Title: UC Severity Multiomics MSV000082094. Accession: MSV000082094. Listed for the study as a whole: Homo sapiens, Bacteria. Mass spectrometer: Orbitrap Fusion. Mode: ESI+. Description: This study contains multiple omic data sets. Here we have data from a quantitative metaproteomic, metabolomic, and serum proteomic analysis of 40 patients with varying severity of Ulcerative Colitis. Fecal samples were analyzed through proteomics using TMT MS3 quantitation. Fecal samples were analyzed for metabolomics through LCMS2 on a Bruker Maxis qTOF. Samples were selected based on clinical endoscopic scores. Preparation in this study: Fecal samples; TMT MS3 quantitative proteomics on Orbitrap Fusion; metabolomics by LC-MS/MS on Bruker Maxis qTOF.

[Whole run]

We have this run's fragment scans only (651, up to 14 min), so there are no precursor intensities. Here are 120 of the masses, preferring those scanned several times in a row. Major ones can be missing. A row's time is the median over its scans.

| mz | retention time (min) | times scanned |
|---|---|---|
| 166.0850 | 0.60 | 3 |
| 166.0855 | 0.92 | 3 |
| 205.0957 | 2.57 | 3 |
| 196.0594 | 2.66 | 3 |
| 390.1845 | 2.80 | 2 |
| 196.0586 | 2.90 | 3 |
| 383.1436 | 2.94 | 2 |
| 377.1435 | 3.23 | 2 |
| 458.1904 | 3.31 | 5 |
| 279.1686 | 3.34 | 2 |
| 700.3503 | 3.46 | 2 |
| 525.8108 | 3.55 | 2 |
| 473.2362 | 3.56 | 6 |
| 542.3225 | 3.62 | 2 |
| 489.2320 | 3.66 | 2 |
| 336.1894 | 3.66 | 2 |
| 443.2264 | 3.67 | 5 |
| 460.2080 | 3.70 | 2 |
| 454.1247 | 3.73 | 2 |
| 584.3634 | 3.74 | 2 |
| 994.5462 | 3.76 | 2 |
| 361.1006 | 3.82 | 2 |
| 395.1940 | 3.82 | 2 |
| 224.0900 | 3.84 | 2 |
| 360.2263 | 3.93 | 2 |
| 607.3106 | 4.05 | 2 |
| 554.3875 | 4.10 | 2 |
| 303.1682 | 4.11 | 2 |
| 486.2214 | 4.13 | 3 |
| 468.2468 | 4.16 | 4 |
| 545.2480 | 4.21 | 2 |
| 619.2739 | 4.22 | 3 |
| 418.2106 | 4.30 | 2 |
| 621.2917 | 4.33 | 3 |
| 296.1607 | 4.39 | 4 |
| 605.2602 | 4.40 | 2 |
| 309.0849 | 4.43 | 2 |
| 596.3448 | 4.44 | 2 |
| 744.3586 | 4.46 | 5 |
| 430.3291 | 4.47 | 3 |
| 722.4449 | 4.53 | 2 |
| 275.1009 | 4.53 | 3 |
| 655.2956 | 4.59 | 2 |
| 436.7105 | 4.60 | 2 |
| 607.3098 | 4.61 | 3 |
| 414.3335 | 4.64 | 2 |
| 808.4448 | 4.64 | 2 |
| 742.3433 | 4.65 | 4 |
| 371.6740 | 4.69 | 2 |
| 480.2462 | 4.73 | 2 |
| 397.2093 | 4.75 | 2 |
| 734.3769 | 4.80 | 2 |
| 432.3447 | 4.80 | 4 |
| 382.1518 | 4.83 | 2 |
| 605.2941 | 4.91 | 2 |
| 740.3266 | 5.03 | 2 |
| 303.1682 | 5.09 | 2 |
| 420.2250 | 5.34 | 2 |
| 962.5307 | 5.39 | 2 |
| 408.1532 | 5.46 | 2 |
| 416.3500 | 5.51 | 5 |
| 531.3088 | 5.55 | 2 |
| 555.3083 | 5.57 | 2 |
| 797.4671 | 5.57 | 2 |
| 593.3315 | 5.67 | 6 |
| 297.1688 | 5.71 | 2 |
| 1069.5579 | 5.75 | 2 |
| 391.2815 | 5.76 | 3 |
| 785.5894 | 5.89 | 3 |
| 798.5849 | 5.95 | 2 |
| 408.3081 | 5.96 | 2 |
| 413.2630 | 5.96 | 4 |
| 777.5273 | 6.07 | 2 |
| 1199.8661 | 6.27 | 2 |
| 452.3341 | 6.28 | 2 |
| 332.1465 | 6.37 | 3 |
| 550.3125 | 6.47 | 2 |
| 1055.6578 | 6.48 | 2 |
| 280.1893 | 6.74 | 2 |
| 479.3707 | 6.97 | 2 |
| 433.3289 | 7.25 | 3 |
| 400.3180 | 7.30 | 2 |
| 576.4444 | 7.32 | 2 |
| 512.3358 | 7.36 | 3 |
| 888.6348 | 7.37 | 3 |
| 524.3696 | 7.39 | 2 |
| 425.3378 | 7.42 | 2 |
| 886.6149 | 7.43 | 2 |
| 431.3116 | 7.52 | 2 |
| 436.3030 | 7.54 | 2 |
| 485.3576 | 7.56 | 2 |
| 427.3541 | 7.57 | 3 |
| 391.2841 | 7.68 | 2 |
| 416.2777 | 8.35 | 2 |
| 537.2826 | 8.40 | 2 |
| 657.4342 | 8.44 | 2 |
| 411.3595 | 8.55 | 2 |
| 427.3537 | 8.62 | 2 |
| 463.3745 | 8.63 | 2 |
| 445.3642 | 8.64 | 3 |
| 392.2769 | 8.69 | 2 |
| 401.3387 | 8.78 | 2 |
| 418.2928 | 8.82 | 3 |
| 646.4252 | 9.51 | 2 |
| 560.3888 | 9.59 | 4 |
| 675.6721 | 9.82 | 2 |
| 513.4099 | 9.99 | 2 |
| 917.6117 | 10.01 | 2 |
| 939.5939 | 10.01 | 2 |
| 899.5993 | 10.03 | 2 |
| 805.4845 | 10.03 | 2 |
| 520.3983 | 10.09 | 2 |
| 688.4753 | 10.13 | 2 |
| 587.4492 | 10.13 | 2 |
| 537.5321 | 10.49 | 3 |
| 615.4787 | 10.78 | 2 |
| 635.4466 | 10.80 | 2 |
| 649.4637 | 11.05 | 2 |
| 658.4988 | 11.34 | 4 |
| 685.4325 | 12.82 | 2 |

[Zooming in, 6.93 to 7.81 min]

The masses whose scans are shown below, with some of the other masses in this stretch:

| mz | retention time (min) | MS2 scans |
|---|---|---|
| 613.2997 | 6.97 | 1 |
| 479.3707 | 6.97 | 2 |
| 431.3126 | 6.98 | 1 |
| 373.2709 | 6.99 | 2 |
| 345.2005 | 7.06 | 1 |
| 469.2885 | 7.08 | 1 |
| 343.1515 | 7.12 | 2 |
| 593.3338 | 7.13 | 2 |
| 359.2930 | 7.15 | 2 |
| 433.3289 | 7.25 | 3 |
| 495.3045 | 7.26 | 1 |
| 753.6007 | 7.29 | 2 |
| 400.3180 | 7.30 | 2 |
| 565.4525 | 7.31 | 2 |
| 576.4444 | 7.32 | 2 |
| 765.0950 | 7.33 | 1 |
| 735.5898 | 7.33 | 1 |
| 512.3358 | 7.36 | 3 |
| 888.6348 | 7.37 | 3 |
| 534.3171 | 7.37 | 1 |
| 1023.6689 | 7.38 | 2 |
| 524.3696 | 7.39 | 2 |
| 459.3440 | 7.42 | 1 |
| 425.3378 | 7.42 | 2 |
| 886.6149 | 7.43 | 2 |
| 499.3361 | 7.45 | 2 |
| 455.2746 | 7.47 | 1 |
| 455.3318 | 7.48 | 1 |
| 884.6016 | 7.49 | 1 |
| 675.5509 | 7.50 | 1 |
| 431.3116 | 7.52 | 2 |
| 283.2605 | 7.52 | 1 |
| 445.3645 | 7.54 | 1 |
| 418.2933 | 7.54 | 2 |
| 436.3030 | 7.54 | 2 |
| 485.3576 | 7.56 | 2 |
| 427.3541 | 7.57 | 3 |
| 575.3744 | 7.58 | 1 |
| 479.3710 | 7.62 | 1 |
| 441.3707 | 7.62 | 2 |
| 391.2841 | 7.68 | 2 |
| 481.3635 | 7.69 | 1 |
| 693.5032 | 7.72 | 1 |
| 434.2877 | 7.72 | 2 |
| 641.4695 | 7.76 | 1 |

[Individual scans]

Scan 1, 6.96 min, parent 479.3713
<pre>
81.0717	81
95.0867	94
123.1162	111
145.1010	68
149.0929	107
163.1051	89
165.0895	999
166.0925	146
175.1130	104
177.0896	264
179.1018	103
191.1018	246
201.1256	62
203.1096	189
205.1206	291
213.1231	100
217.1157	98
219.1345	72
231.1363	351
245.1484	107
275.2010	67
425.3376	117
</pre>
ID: Best ion formula, uncertain: C29H51O5+. A better scan would help confirm this. Estimated probability 0.77.
Annotated peaks: 123.1162: C9H15+ | 145.1010: C11H13+ | 165.0895: C10H13O2+ | 177.0896: C11H13O2+ | 201.1256: C14H17O+ | 205.1206: C13H17O2+ | 231.1363: C15H19O2+ | 275.2010: C18H27O2+ | 425.3376: C29H45O2+

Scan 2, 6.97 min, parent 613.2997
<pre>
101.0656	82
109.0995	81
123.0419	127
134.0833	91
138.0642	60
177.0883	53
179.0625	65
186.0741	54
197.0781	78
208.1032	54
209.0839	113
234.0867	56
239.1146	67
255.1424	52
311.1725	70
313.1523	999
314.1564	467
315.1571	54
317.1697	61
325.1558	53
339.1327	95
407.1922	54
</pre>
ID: Best ion formula, uncertain: C35H41N4O6+. Estimated probability 0.57. Likely class: Tetrapyrroles and derivatives.
Ranked candidates for C35H40N4O6 [M+H]+: 40% C=CC1=C(C)C(=Cc2[nH]c(Cc3[nH]c(C=C4NC(=O)C(C)=C4C=C)c(C)c3CCC(=O)OC)c(CCC(=O)OC)c2C)NC1=O | 4% C=CC1=C(C)C(=O)NC1=Cc1[nH]c(Cc2[nH]c(C=C3NC(=O)C(C)=C3C=C)c(C)c2CC(C)C(=O)O)c(CC(C)C(=O)O)c1C | 56% not listed
Annotated peaks: 109.0995: C8H13+ | 123.0419: C5H5N3O+• | 209.0839: C14H11NO+• | 234.0867: C11H12N3O3+ | 255.1424: C11H19N4O3+ | 313.1523: C18H21N2O3+ | 317.1697: C14H25N2O6+ | 339.1327: C19H19N2O4+

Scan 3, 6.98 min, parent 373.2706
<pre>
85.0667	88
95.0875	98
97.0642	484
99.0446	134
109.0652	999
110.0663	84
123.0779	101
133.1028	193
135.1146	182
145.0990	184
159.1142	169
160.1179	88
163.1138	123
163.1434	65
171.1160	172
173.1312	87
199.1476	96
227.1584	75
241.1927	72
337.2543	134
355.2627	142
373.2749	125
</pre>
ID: Composition C24H37O3+; not identified further. Estimated probability 0.96. Likely class: Steroids and steroid derivatives.
Annotated peaks: 97.0642: C6H9O+ | 99.0446: C5H7O2+ | 109.0652: C7H9O+ | 171.1160: C13H15+ | 173.1312: C13H17+ | 199.1476: C15H19+ | 241.1927: C18H25+ | 355.2627: C24H35O2+ | 373.2749: precursor

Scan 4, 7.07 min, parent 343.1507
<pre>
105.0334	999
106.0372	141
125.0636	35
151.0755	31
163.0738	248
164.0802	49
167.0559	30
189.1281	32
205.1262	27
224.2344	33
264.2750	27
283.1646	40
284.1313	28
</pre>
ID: [M+H]+ of C20H22O5; a weak lead is Di(propylene glycol) dibenzoate, CC(COCC(C)OC(=O)c1ccccc1)OC(=O)c1ccccc1 or something close to it. A better scan would help confirm this. Estimated probability 0.67.
Ranked candidates for C20H22O5 [M+H]+: 38% Di(propylene glycol) dibenzoate, CC(COCC(C)OC(=O)c1ccccc1)OC(=O)c1ccccc1 | 9% 3-(2-benzoyloxypropoxy)propyl benzoate, CC(COCCCOC(=O)c1ccccc1)OC(=O)c1ccccc1 | 7% 2-(2-benzoyloxypropoxy)propyl benzoate, CC(COC(=O)c1ccccc1)OCC(C)OC(=O)c1ccccc1 | 46% not listed
Annotated peaks: 105.0334: C7H5O+ | 163.0738: C10H11O2+

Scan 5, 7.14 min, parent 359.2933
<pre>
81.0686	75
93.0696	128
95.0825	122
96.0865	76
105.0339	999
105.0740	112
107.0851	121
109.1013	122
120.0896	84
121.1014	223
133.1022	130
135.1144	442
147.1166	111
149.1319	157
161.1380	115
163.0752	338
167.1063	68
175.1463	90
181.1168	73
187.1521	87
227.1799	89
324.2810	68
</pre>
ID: Best ion formula, uncertain: C24H39O2+. Estimated probability 0.76.
Annotated peaks: 81.0686: C6H9+ | 93.0696: C7H9+ | 105.0339: C7H5O+ | 107.0851: C8H11+ | 109.1013: C8H13+ | 121.1014: C9H13+ | 147.1166: C11H15+ | 149.1319: C11H17+ | 163.0752: C10H11O2+ | 167.1063: C10H15O2+ | 175.1463: C13H19+ | 227.1799: C17H23+

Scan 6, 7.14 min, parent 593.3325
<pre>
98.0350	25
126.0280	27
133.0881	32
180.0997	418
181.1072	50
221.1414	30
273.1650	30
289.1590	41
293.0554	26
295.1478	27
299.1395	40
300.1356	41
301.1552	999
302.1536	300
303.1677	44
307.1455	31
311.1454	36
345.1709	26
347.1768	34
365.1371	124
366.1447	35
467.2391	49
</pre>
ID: Ion C33H45N4O6+, likely [M+H]+ of C33H44N4O6; structure open. Estimated probability 0.89. Likely class: Tetrapyrroles and derivatives. A better scan would help confirm this.
Ranked candidates for C33H44N4O6 [M+H]+: 27% CCC1=C(C)C(Cc2[nH]c(Cc3[nH]c(CC4NC(=O)C(C)C4CC)c(C)c3CCC(=O)O)c(CCC(=O)O)c2C)=NC1=O | 5% CCC1=C(C)C(Cc2[nH]c(Cc3[nH]c(CC4NC(=O)C(CC)=C4C)c(C)c3CCC(=O)O)c(CCC(=O)O)c2C)NC1=O | 68% not listed
Annotated peaks: 289.1590: C21H21O+ | 302.1536: C21H20NO+ | 303.1677: C17H23N2O3+ | 365.1371: C22H21O5+ | 467.2391: C28H35O6+

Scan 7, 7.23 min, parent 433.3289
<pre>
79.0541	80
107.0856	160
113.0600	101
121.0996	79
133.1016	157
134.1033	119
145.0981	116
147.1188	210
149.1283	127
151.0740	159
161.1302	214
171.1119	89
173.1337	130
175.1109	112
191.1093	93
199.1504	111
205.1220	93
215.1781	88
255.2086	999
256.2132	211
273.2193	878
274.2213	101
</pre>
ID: Ion C27H45O4+, likely [M+H]+ of C27H44O4; structure open. Estimated probability 0.91.
Annotated peaks: 79.0541: C6H7+ | 107.0856: C8H11+ | 113.0600: C6H9O2+ | 121.0996: C9H13+ | 133.1016: C10H13+ | 151.0740: C9H11O2+ | 175.1109: C12H15O+ | 205.1220: C13H17O2+ | 215.1781: C16H23+ | 255.2086: C19H27+ | 273.2193: C19H29O+

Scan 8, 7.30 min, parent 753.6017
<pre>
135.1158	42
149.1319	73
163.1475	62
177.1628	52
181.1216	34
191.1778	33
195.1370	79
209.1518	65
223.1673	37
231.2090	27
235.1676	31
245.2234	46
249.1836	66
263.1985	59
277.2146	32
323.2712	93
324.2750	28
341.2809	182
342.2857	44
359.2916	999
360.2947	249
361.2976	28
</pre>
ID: Composition C48H81O6+; not identified further. Estimated probability 1.00. Likely class: Steroids and steroid derivatives.
Annotated peaks: 135.1158: C10H15+ | 149.1319: C11H17+ | 163.1475: C12H19+ | 177.1628: C13H21+ | 195.1370: C12H19O2+ | 209.1518: C13H21O2+ | 245.2234: C18H29+ | 249.1836: C16H25O2+ | 263.1985: C17H27O2+ | 323.2712: C24H35+ | 341.2809: C24H37O+ | 359.2916: C24H39O2+

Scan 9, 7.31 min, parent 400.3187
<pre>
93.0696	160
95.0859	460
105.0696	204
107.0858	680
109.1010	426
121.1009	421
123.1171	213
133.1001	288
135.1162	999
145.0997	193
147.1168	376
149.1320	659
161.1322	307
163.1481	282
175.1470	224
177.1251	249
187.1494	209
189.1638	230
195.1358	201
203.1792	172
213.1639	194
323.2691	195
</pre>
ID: Best ion formula, uncertain: C26H42NO2+. Another ion of the same compound would help confirm this. Estimated probability 0.73.
Annotated peaks: 93.0696: C7H9+ | 95.0859: C7H11+ | 105.0696: C8H9+ | 107.0858: C8H11+ | 109.1010: C8H13+ | 121.1009: C9H13+ | 123.1171: C9H15+ | 133.1001: C10H13+ | 135.1162: C10H15+ | 145.0997: C11H13+ | 147.1168: C11H15+ | 149.1320: C11H17+ | 161.1322: C12H17+ | 163.1481: C12H19+ | 175.1470: C13H19+ | 189.1638: C14H21+ | 195.1358: C12H19O2+ | 203.1792: C15H23+ | 213.1639: C16H21+

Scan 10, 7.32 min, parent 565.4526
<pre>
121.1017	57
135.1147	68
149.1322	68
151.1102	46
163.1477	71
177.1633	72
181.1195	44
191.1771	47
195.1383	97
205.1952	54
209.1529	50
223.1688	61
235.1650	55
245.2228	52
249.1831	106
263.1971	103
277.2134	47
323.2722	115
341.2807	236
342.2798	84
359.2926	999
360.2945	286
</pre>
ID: Fragments with one fitting formula: 163.1477 C12H19+, 149.1322 C11H17+, 121.1017 C9H13+.

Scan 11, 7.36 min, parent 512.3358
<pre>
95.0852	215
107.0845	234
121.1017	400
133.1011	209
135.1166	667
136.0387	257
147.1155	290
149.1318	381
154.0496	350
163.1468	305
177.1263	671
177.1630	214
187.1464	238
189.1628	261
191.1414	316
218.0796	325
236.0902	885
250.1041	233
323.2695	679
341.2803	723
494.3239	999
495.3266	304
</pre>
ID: Composition C31H46NO5+; not identified further. Estimated probability 0.98. Likely class: Steroids and steroid derivatives.
Annotated peaks: 95.0852: C7H11+ | 107.0845: C8H11+ | 121.1017: C9H13+ | 133.1011: C10H13+ | 135.1166: C10H15+ | 136.0387: C7H6NO2+ | 147.1155: C11H15+ | 149.1318: C11H17+ | 154.0496: C7H8NO3+ | 163.1468: C12H19+ | 177.1263: C12H17O+ | 177.1630: C13H21+ | 187.1464: C14H19+ | 189.1628: C14H21+ | 191.1414: C13H19O+ | 218.0796: C12H12NO3+ | 236.0902: C12H14NO4+ | 323.2695: C24H35+ | 341.2803: C24H37O+ | 494.3239: C31H44NO4+

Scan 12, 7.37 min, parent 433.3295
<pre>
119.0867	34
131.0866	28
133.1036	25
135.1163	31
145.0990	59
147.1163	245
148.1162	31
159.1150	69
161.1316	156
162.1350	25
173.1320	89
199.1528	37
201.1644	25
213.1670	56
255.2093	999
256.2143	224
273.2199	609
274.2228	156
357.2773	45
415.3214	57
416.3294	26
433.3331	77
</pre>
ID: Composition C27H45O4+; not identified further. Estimated probability 1.00.
Annotated peaks: 147.1163: C11H15+ | 159.1150: C12H15+ | 161.1316: C12H17+ | 173.1320: C13H17+ | 255.2093: C19H27+ | 273.2199: C19H29O+ | 357.2773: C24H37O2+ | 415.3214: C27H43O3+ | 433.3331: precursor

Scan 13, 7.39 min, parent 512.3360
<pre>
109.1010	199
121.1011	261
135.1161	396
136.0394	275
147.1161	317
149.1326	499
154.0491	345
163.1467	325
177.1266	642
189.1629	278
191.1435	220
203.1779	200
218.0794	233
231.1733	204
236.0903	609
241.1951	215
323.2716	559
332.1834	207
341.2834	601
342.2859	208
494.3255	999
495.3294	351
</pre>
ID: Composition C31H46NO5+; not identified further. Estimated probability 0.98. Likely class: Steroids and steroid derivatives.
Annotated peaks: 109.1010: C8H13+ | 121.1011: C9H13+ | 135.1161: C10H15+ | 136.0394: C7H6NO2+ | 147.1161: C11H15+ | 149.1326: C11H17+ | 154.0491: C7H8NO3+ | 163.1467: C12H19+ | 177.1266: C12H17O+ | 189.1629: C14H21+ | 191.1435: C13H19O+ | 203.1779: C15H23+ | 218.0794: C12H12NO3+ | 231.1733: C16H23O+ | 236.0903: C12H14NO4+ | 241.1951: C18H25+ | 323.2716: C24H35+ | 332.1834: C19H26NO4+ | 341.2834: C24H37O+ | 494.3255: C31H44NO4+

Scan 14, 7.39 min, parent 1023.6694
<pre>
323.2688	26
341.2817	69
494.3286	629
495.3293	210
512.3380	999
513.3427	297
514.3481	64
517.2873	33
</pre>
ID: Best ion formula, uncertain: C62H91N2O10+. Estimated probability 0.90. Likely class: Steroids and steroid derivatives.
Annotated peaks: 341.2817: C24H37O+ | 494.3286: C24H48NO9+

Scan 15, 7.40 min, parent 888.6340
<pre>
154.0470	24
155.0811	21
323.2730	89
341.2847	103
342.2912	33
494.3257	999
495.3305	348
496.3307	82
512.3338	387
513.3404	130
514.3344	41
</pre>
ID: Best ion formula, uncertain: C54H88NaO8+. The selected precursor is its M+1 isotope peak.

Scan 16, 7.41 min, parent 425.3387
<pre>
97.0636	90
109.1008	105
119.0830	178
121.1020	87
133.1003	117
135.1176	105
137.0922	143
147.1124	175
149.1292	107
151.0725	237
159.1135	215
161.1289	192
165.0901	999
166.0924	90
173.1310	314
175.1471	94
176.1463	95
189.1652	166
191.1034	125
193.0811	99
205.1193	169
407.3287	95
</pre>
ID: Ion C29H45O2+, likely [M+H]+ of C29H44O2; structure open.

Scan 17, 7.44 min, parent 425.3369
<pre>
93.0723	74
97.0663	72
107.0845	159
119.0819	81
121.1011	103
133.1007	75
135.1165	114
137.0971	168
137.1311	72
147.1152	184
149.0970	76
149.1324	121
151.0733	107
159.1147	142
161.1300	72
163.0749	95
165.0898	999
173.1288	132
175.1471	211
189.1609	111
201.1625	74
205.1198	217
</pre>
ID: Ion C29H45O2+, likely [M+H]+ of C29H44O2; structure open. Estimated probability 0.84.
Ranked candidates for C29H44O2 [M+H]+: 34% alpha-Tocotrienol, CC(C)=CCCC(C)=CCCC(C)=CCCC1(C)CCc2c(C)c(O)c(C)c(C)c2O1 | 5% COc1cc2c(c(C)c1C)OC(C)(CCC=C(C)CCC=C(C)CCC=C(C)C)CC2 | 5% C=C(C)CCCC(C)=CCCC(C)=CCCC1(C)CCc2c(C)c(O)c(C)c(C)c2O1 | 56% not listed
Annotated peaks: 107.0845: C8H11+ | 121.1011: C9H13+ | 133.1007: C10H13+ | 135.1165: C10H15+ | 137.1311: C10H17+ | 147.1152: C11H15+ | 149.1324: C11H17+ | 163.0749: C10H11O2+ | 165.0898: C10H13O2+ | 175.1471: C13H19+ | 201.1625: C15H21+

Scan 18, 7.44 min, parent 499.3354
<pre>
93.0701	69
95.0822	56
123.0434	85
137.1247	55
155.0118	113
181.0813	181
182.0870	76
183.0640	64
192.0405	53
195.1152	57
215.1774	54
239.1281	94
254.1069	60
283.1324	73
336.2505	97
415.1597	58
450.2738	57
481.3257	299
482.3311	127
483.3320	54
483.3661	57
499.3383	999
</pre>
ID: Mass differences fit H2O to 481.3257. Formula candidates: C26H47N2O7+ 0.72. The first would be C26H46N2O7 as [M+H]+. Under C26H47N2O7+: assigned product ions: 481.3257 C26H45N2O6+, 336.2505 C20H34NO3+, 239.1281 C13H19O4+, 215.1774 C16H23+, 195.1152 C15H15+, 183.0640 C9H11O4+, 181.0813 C5H13N2O5+, 123.0434 C7H7O2+, 93.0701 C7H9+.

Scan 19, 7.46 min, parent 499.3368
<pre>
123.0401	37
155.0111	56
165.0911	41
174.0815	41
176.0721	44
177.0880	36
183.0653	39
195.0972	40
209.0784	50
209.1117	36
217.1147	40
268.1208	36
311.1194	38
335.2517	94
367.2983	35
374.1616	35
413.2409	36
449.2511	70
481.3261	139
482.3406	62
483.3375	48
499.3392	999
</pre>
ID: Best ion formula, uncertain: C29H48NaO5+. Estimated probability 0.54.
Annotated peaks: 123.0401: C5H8NaO2+ | 165.0911: C10H13O2+ | 177.0880: C9H14NaO2+ | 183.0653: C9H11O4+ | 195.0972: C9H16NaO3+ | 335.2517: C19H36NaO3+ | 481.3261: C29H46NaO4+ | 499.3392: precursor

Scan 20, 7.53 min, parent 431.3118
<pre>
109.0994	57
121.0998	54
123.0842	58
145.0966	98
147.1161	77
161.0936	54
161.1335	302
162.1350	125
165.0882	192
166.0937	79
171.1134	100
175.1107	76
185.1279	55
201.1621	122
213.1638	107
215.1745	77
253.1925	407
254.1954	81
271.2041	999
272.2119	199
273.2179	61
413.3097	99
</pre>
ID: Ion C27H43O4+, likely [M+H]+ of C27H42O4; structure open. Estimated probability 0.83. Likely class: Steroids and steroid derivatives. A better scan would help confirm this.
Annotated peaks: 121.0998: C9H13+ | 147.1161: C11H15+ | 175.1107: C12H15O+ | 201.1621: C15H21+ | 213.1638: C16H21+ | 253.1925: C19H25+ | 271.2041: C19H27O+ | 272.2119: C19H28O+•

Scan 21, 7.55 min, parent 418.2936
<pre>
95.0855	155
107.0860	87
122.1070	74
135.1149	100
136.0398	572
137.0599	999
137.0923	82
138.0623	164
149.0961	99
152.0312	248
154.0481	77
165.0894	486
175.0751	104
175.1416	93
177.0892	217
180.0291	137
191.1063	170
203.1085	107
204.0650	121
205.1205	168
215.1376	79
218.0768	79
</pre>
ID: Best ion formula, uncertain: C25H40NO4+. Estimated probability 0.86.
Annotated peaks: 95.0855: C7H11+ | 107.0860: C8H11+ | 136.0398: C7H6NO2+ | 137.0599: C8H9O2+ | 149.0961: C10H13O+ | 154.0481: C7H8NO3+ | 165.0894: C10H13O2+ | 175.0751: C11H11O2+ | 177.0892: C11H13O2+ | 180.0291: C8H6NO4+ | 191.1063: C12H15O2+ | 204.0650: C11H10NO3+ | 205.1205: C13H17O2+

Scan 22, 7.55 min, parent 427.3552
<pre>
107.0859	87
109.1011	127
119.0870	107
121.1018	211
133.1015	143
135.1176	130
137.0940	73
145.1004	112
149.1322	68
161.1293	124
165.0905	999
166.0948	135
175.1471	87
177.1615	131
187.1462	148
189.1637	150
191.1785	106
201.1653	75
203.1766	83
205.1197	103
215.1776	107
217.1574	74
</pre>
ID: Best ion formula, uncertain: C29H47O2+. Estimated probability 0.89.
Annotated peaks: 107.0859: C8H11+ | 109.1011: C8H13+ | 121.1018: C9H13+ | 133.1015: C10H13+ | 145.1004: C11H13+ | 149.1322: C11H17+ | 165.0905: C10H13O2+ | 175.1471: C13H19+ | 187.1462: C14H19+ | 189.1637: C14H21+ | 191.1785: C14H23+ | 215.1776: C16H23+ | 217.1574: C15H21O+

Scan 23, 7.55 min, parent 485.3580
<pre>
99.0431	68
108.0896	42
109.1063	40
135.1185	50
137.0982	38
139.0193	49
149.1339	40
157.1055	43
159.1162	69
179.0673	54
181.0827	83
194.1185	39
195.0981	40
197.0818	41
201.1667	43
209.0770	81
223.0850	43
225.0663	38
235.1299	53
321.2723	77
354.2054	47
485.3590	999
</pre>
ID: Best ion formula, uncertain: C29H50NaO4+. Another ion of the same compound would help confirm this.

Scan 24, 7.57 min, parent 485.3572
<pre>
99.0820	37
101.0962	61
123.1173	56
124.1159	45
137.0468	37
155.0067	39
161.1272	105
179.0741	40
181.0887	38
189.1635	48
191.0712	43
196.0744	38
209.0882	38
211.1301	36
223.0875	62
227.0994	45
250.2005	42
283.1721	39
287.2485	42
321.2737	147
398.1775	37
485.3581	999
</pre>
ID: Best ion formula, uncertain: C29H50NaO4+. Another ion of the same compound would help confirm this.

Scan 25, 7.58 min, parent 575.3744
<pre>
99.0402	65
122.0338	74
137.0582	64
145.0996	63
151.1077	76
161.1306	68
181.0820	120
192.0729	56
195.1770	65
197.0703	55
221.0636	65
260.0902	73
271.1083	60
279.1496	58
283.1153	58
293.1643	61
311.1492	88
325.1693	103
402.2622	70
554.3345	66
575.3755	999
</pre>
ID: Best ion formula, uncertain: C28H56NaO10+. Another ion of the same compound would help confirm this. Estimated probability 0.76.
Annotated peaks: 99.0402: C3H8NaO2+ | 137.0582: C8H9O2+ | 145.0996: C11H13+ | 151.1077: C8H16NaO+ | 181.0820: C8H14NaO3+ | 311.1492: C16H23O6+ | 575.3755: precursor

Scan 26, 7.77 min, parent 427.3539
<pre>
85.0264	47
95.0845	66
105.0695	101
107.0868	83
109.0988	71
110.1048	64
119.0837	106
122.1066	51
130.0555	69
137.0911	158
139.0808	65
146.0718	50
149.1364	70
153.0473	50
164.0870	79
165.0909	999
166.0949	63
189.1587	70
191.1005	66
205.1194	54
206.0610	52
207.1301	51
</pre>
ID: Ion C29H47O2+, likely [M+H]+ of C29H46O2; structure open. Estimated probability 0.80. Likely class: Prenol lipids.
Annotated peaks: 95.0845: C7H11+ | 105.0695: C8H9+ | 165.0909: C10H13O2+

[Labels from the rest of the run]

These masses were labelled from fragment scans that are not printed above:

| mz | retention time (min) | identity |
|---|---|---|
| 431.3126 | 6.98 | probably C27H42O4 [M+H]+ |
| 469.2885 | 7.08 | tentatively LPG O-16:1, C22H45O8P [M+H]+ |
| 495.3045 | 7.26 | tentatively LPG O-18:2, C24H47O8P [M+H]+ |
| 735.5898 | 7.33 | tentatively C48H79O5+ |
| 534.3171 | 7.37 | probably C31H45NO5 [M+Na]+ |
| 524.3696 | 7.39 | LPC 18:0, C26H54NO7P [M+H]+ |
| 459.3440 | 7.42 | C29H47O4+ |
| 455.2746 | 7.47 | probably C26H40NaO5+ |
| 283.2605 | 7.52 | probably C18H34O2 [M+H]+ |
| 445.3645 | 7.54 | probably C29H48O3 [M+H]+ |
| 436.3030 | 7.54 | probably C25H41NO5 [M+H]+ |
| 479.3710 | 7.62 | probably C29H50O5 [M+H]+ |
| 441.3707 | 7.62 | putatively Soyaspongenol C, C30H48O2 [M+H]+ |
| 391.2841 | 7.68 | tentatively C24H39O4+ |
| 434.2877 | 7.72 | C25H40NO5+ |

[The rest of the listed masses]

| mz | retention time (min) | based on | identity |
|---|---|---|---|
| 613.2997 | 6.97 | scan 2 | tentatively C35H41N4O6+ |
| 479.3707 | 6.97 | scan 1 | tentatively C29H51O5+ |
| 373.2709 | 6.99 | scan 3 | C24H37O3+ |
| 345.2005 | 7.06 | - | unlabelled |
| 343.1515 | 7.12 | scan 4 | tentatively Di(propylene glycol) dibenzoate or an isomer, C20H22O5 [M+H]+, usually a lab contaminant |
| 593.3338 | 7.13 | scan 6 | probably C33H44N4O6 [M+H]+ |
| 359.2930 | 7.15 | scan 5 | tentatively C24H39O2+ |
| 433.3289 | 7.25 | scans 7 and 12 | probably C27H44O4 [M+H]+ |
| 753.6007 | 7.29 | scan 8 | C48H81O6+ |
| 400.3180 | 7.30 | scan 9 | tentatively C26H42NO2+ |
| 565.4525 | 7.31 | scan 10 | unlabelled |
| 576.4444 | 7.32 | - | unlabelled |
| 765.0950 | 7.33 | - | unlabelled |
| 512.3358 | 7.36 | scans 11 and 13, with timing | probably [M+H]+ of the molecule that gives 534.3171 (C31H45NO5) |
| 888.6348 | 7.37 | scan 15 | perhaps an isotope peak of C54H88NaO8+ |
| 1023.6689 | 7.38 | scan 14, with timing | probably [2M+H]+ of the molecule that gives 534.3171 (C31H45NO5) |
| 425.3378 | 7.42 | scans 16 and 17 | probably C29H44O2 [M+H]+ |
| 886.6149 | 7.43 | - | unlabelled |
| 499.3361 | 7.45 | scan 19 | tentatively C29H48NaO5+ |
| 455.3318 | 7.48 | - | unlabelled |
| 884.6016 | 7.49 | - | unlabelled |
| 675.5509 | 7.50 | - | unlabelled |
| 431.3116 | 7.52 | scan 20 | probably C27H42O4 [M+H]+ |
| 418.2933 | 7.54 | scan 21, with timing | probably [M+H-H2O]+ of the molecule that gives 436.3030 (C25H41NO5) |
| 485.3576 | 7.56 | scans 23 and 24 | tentatively C29H50NaO4+ |
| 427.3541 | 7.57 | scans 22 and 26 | probably C29H46O2 [M+H]+ |
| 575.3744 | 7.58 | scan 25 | tentatively C28H56NaO10+ |
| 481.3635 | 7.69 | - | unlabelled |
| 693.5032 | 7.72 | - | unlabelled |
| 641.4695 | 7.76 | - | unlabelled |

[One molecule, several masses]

- At 7.37 min, 3 masses probably come from one molecule, C31H45NO5: 534.3171 [M+Na]+, 512.3358 [M+H]+ and 1023.6689 [2M+H]+.
- At 7.54 min, 2 masses probably come from one molecule, C25H41NO5: 436.3030 [M+H]+ and 418.2933 [M+H-H2O]+.